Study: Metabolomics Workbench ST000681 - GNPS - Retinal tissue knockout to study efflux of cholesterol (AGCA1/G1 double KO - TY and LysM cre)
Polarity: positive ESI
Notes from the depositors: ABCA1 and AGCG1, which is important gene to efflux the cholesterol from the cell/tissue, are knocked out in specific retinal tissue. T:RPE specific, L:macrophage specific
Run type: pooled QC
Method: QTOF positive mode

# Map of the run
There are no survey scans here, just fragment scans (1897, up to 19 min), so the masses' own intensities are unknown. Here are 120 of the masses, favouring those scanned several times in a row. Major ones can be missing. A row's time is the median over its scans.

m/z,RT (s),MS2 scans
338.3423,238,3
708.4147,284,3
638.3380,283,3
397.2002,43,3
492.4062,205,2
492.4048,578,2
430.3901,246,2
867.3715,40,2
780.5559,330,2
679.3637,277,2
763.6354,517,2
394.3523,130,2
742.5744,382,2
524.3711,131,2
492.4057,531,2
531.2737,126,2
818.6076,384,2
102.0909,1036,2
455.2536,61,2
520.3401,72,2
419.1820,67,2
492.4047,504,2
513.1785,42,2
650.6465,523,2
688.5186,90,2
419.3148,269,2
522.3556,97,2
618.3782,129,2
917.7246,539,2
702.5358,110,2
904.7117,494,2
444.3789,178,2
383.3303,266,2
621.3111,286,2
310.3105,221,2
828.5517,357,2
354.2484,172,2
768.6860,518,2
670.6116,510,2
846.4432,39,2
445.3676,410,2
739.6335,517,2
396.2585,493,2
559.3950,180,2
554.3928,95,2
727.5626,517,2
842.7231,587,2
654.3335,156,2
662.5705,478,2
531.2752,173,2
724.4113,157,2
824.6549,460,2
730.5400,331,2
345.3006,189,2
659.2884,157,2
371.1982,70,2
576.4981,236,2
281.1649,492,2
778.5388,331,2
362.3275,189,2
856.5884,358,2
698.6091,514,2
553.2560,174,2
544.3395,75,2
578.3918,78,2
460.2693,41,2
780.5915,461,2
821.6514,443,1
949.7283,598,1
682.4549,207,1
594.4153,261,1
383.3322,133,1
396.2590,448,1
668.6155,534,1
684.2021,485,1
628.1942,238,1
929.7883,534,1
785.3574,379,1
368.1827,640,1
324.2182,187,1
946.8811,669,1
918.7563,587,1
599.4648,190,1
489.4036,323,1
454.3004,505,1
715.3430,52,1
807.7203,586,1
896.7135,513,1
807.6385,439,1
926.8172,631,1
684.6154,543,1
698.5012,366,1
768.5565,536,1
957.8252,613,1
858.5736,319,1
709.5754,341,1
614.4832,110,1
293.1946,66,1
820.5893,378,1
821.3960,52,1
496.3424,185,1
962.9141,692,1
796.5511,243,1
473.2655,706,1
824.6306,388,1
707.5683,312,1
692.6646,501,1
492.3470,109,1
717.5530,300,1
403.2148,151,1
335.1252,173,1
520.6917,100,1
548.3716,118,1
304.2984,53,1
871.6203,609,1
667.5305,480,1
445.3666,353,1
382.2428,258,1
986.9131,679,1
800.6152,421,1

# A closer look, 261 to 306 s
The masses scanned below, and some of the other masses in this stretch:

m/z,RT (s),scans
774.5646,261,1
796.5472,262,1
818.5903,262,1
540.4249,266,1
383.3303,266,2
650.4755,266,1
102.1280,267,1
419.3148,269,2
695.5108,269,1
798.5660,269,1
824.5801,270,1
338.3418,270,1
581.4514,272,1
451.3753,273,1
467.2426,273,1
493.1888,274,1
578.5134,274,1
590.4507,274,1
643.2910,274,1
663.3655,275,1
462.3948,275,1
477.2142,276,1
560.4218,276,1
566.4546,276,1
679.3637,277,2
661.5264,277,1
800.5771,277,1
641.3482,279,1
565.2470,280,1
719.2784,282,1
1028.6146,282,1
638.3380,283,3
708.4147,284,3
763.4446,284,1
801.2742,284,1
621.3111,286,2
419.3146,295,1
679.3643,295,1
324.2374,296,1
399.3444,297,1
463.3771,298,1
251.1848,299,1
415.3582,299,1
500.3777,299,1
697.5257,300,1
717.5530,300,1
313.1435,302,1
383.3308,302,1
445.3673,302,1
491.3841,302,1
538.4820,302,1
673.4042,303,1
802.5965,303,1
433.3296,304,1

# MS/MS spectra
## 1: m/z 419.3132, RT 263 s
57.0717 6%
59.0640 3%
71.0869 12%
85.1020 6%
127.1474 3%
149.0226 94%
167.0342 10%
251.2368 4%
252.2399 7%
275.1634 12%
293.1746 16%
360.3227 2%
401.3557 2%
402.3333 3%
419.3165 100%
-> Likely Diisononyl phthalate, CC(C)CCCCCCOC(=O)c1ccccc1C(=O)OCCCCCCC(C)C or a close isomer (C26H42O4, [M+H]+). Confidence 0.74.
Peak assignments: 85.1020 C6H13+; 149.0226 C8H5O3+; 167.0342 C8H7O4+; 275.1634 C17H23O3+; 293.1746 C17H25O4+; 419.3165 precursor

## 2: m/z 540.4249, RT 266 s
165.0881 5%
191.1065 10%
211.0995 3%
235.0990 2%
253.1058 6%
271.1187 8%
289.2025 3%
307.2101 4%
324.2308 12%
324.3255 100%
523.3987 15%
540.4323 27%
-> Mass differences fit NH3 to 523.3987. Ranked ion formulas (unconfirmed): C31H58NO6+, score 0.69. If right, neutral C31H54O6, [M+NH4]+. Under C31H58NO6+: assigned ions: 523.3987 C31H55O6+, 324.3255 C21H42NO+, 307.2101 C15H31O6+, 271.1187 C13H19O6+, 253.1058 C13H17O5+, 191.1065 C12H15O2+.

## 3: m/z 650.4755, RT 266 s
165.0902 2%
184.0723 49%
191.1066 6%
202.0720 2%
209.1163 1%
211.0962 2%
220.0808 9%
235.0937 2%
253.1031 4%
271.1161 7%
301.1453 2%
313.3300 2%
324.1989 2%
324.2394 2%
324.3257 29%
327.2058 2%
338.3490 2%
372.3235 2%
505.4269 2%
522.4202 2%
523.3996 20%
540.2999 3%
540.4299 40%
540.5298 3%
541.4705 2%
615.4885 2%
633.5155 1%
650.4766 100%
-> Lipid: PC 26:0 (C34H68NO8P, [M+H]+).
Peak assignments: 184.0723 C5H15NO4P+; 191.1066 C12H15O2+; 211.0962 C11H15O4+; 324.3257 C21H42NO+; 505.4269 C32H57O4+; 650.4766 precursor

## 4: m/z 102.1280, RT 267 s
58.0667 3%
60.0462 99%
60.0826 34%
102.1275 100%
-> Tentative composition C6H16N+. Much of the strong signal is not assigned to this ion.

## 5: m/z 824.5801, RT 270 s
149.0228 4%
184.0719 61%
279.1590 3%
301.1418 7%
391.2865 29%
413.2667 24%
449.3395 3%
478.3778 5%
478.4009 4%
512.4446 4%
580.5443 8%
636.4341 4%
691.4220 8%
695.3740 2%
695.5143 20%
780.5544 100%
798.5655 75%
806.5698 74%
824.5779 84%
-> Likely formula C46H82NO9P ([M+H]+, ion C46H83NO9P+). Confidence 0.87.
Peak assignments: 149.0228 C8H5O3+; 391.2865 C27H37NO+•; 580.5443 C40H70NO+; 695.5143 C44H72O4P+; 780.5544 C44H79NO8P+ (loss of C2H4O); 798.5655 C44H81NO9P+ (loss of C2H2); 806.5698 C46H81NO8P+ (loss of H2O); 824.5779 precursor

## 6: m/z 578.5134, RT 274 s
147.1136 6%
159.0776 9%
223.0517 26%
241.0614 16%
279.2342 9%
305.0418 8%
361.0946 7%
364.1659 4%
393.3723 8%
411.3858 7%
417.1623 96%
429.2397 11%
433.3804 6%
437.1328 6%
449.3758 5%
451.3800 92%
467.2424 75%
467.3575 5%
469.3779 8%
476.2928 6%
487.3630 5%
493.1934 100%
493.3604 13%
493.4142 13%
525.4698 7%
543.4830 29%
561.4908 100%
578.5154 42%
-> Tentative composition C36H68NO4+. A better scan would help confirm this. Much of the strong signal is not assigned to this ion.

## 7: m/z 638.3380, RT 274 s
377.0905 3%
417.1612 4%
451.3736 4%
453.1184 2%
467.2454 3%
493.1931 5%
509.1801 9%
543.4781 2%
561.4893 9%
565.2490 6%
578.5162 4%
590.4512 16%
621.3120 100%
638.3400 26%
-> Tentative composition C33H54NO7P2+. Confidence 0.59.
Candidates for C33H50O7P2 [M+NH4]+, with the chance of each: 0.39 CC(C)(C)c1ccc(OP2OCC3(CO2)COP(=O)(Oc2ccc(C(C)(C)C)cc2C(C)(C)C)OC3)c(C(C)(C)C)c1; 0.61 none of these
Peak assignments: 565.2490 C29H43O7P2+ (loss of C4H11N); 621.3120 C33H51O7P2+ (loss of NH3); 638.3400 precursor

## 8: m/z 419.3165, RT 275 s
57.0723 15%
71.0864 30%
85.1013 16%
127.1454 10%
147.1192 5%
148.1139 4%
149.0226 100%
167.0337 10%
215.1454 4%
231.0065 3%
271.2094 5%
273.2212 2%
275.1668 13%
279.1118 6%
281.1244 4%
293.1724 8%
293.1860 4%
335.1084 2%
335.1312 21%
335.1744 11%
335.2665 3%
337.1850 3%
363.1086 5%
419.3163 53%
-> Tentatively Diisononyl phthalate, CC(C)CCCCCCOC(=O)c1ccccc1C(=O)OCCCCCCC(C)C or a related isomer (C26H42O4, [M+H]+). Confidence 0.70. Class: Benzene and substituted derivatives. A better scan would help confirm this.
Candidates for C26H42O4 [M+H]+, with the chance of each: 0.36 Diisononyl phthalate, CC(C)CCCCCCOC(=O)c1ccccc1C(=O)OCCCCCCC(C)C; 0.08 Bis(3,5,5-trimethylhexyl) phthalate, CC(CCOC(=O)c1ccccc1C(=O)OCCC(C)CC(C)(C)C)CC(C)(C)C; 0.04 Dinonyl phthalate, CCCCCCCCCOC(=O)c1ccccc1C(=O)OCCCCCCCCC; 0.52 none of these
Peak assignments: 71.0864 C5H11+; 85.1013 C6H13+; 149.0226 C8H5O3+; 167.0337 C8H7O4+; 419.3163 precursor

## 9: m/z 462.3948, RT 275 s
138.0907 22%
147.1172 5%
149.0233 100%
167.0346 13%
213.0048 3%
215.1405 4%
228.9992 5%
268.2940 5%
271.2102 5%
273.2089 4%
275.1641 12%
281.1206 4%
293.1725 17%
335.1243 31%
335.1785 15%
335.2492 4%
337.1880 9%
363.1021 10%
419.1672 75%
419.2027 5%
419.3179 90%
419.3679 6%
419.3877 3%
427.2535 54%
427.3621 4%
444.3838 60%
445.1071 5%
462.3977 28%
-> Mass differences fit H2O to 444.3838. Low-mass fragments fit 147.1172 C11H15+.

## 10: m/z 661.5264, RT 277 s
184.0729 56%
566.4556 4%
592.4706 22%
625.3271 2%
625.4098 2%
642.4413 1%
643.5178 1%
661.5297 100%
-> Level 3: SM 31:1;O2 | C36H73N2O6P | [M+H]+.
Peak assignments: 184.0729 C5H15NO4P+; 566.4556 C30H65NO6P+ (loss of C6H9N); 592.4706 C32H67NO6P+ (loss of C4H7N); 661.5297 precursor

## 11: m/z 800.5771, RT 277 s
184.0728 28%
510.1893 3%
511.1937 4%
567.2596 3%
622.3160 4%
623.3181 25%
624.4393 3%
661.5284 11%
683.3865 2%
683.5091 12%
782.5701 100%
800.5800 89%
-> A weak lead: PC 36:3;O, C44H82NO9P, [M+H]+. Confidence 0.53.
Peak assignments: 184.0728 C5H15NO4P+; 661.5284 C41H74O4P+; 782.5701 C44H81NO8P+ (loss of H2O); 800.5800 precursor

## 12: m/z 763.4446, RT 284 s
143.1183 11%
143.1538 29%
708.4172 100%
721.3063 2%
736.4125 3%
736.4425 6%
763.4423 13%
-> Low-mass fragments fit 143.1538 C8H19N2+, 143.1183 C7H15N2O+.

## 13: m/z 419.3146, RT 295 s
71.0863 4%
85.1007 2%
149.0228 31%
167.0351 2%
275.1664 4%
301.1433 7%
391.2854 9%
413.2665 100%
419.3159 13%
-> Composition C26H43O4+; not identified further. Much of the strong signal is not assigned to this ion.

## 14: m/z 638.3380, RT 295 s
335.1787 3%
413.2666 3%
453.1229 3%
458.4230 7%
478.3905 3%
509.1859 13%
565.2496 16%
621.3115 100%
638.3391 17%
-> Tentative composition C33H54NO7P2+. Confidence 0.59.
Candidates for C33H50O7P2 [M+NH4]+, with the chance of each: 0.39 CC(C)(C)c1ccc(OP2OCC3(CO2)COP(=O)(Oc2ccc(C(C)(C)C)cc2C(C)(C)C)OC3)c(C(C)(C)C)c1; 0.61 none of these
Peak assignments: 509.1859 C25H35O7P2+; 565.2496 C29H43O7P2+ (loss of C4H11N); 621.3115 C33H51O7P2+ (loss of NH3); 638.3391 precursor

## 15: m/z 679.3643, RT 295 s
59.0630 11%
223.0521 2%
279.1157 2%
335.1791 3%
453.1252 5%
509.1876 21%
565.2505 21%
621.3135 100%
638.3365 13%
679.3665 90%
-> Ranked ion formulas (unconfirmed): C31H55N2O14+, score 0.28.

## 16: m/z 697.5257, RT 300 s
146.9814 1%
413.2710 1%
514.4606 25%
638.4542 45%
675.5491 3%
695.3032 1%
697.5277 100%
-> Lipid SM 32:1;O2 (C37H75N2O6P, [M+Na]+); chains and positions are not fixed. Confidence 0.95.
Peak assignments: 638.4542 C34H66NNaO6P+ (loss of C3H9N); 697.5277 precursor

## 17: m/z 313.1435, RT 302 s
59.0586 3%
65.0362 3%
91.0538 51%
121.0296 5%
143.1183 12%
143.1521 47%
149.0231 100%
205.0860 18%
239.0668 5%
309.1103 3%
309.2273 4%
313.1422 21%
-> Likely Benzyl butyl phthalate, CCCCOC(=O)c1ccccc1C(=O)OCc1ccccc1 or a close isomer (C19H20O4, [M+H]+). Confidence 0.73. Class: Benzene and substituted derivatives. A better scan would help confirm this.
Candidates for C19H20O4 [M+H]+, with the chance of each: 0.35 Benzyl butyl phthalate, CCCCOC(=O)c1ccccc1C(=O)OCc1ccccc1; 0.06 1-O-butyl 2-O-(3-methylphenyl) benzene-1,2-dicarboxylate, CCCCOC(=O)c1ccccc1C(=O)Oc1cccc(C)c1; 0.03 1-O-butyl 2-O-(2-methylphenyl) benzene-1,2-dicarboxylate, CCCCOC(=O)c1ccccc1C(=O)Oc1ccccc1C; 0.56 none of these
Peak assignments: 91.0538 C7H7+; 149.0231 C8H5O3+; 205.0860 C12H13O3+; 313.1422 precursor

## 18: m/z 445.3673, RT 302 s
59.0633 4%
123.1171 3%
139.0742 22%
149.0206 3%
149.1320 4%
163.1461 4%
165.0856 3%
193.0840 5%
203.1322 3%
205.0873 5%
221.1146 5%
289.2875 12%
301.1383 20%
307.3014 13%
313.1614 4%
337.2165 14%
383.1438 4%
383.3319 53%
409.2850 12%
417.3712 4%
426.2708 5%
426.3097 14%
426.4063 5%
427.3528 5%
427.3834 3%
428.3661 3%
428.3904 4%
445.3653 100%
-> Tentative composition C29H49O3+.

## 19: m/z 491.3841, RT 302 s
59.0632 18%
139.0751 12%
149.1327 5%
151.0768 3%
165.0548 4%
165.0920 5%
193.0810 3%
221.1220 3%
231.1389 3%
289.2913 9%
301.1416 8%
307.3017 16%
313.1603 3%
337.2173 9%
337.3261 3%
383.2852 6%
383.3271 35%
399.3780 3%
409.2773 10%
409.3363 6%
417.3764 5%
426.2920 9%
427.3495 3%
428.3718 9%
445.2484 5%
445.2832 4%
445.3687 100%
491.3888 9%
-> Ranked ion formulas (unconfirmed): C29H51N2O4+, score 0.22.

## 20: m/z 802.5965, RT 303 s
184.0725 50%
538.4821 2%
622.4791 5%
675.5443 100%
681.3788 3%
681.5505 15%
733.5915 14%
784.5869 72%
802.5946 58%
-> A weak lead: PC 36:2;O, C44H84NO9P, [M+H]+. Confidence 0.64.
Peak assignments: 184.0725 C5H15NO4P+; 622.4791 C33H69NO7P+; 675.5443 C42H76O4P+; 784.5869 C44H83NO8P+ (loss of H2O); 802.5946 precursor

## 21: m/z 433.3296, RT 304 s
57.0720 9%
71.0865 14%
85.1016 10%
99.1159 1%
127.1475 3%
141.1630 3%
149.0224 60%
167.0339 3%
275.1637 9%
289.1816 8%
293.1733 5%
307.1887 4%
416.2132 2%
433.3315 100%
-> Likely formula C27H44O4 ([M+H]+, ion C27H45O4+). Confidence 1.00.
Peak assignments: 85.1016 C6H13+; 127.1475 C9H19+; 141.1630 C10H21+; 149.0224 C8H5O3+; 167.0339 C8H7O4+; 275.1637 C17H23O3+; 293.1733 C17H25O4+; 307.1887 C18H27O4+; 433.3315 precursor

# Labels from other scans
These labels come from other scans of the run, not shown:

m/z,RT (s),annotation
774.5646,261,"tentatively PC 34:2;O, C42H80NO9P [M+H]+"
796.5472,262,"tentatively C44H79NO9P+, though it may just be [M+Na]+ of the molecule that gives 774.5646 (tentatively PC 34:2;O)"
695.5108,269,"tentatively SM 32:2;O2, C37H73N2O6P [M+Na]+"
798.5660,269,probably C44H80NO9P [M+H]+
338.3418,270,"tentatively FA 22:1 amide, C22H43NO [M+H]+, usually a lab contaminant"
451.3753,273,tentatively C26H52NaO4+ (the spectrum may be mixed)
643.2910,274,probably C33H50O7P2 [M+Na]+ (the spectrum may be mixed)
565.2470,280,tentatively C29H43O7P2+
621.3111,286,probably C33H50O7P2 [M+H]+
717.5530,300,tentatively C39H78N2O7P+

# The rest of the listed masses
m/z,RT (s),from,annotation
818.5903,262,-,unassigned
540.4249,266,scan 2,unassigned
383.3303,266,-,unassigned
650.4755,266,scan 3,"PC 26:0, C34H68NO8P [M+H]+"
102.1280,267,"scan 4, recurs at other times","tentatively C6H16N+ (the spectrum may be mixed) (perhaps background, or a peak's tail)"
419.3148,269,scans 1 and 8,"likely Diisononyl phthalate or an isomer, C26H42O4 [M+H]+, usually a lab contaminant"
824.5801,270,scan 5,probably C46H82NO9P [M+H]+
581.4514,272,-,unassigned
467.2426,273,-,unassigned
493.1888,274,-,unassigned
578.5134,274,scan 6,tentatively C36H68NO4+ (the spectrum may be mixed)
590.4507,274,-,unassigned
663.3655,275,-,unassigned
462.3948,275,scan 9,unassigned
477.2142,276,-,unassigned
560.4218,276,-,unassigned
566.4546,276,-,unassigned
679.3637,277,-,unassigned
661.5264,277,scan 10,"SM 31:1;O2, C36H73N2O6P [M+H]+"
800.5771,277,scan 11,"tentatively PC 36:3;O, C44H82NO9P [M+H]+"
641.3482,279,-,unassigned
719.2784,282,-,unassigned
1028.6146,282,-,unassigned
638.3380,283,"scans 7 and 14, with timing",probably [M+NH4]+ of the molecule that gives 621.3111 (C33H50O7P2)
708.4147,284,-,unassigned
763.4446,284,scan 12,unassigned
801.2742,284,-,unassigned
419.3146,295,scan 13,probably C26H43O4+ (the spectrum may be mixed)
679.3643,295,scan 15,unassigned
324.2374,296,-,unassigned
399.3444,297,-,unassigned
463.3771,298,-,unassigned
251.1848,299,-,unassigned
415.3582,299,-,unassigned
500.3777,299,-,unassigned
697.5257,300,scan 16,"SM 32:1;O2, C37H75N2O6P [M+Na]+"
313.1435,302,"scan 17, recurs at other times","likely Benzyl butyl phthalate or an isomer, C19H20O4 [M+H]+, usually a lab contaminant (perhaps background, or a peak's tail)"
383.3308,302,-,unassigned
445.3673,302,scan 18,tentatively C29H49O3+
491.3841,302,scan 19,unassigned
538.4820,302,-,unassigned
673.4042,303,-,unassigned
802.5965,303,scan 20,"tentatively PC 36:2;O, C44H84NO9P [M+H]+"
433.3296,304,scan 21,probably C27H44O4 [M+H]+

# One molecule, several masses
- At 286 s, 2 masses probably come from one molecule, C33H50O7P2: 621.3111 [M+H]+ and 638.3380 [M+NH4]+.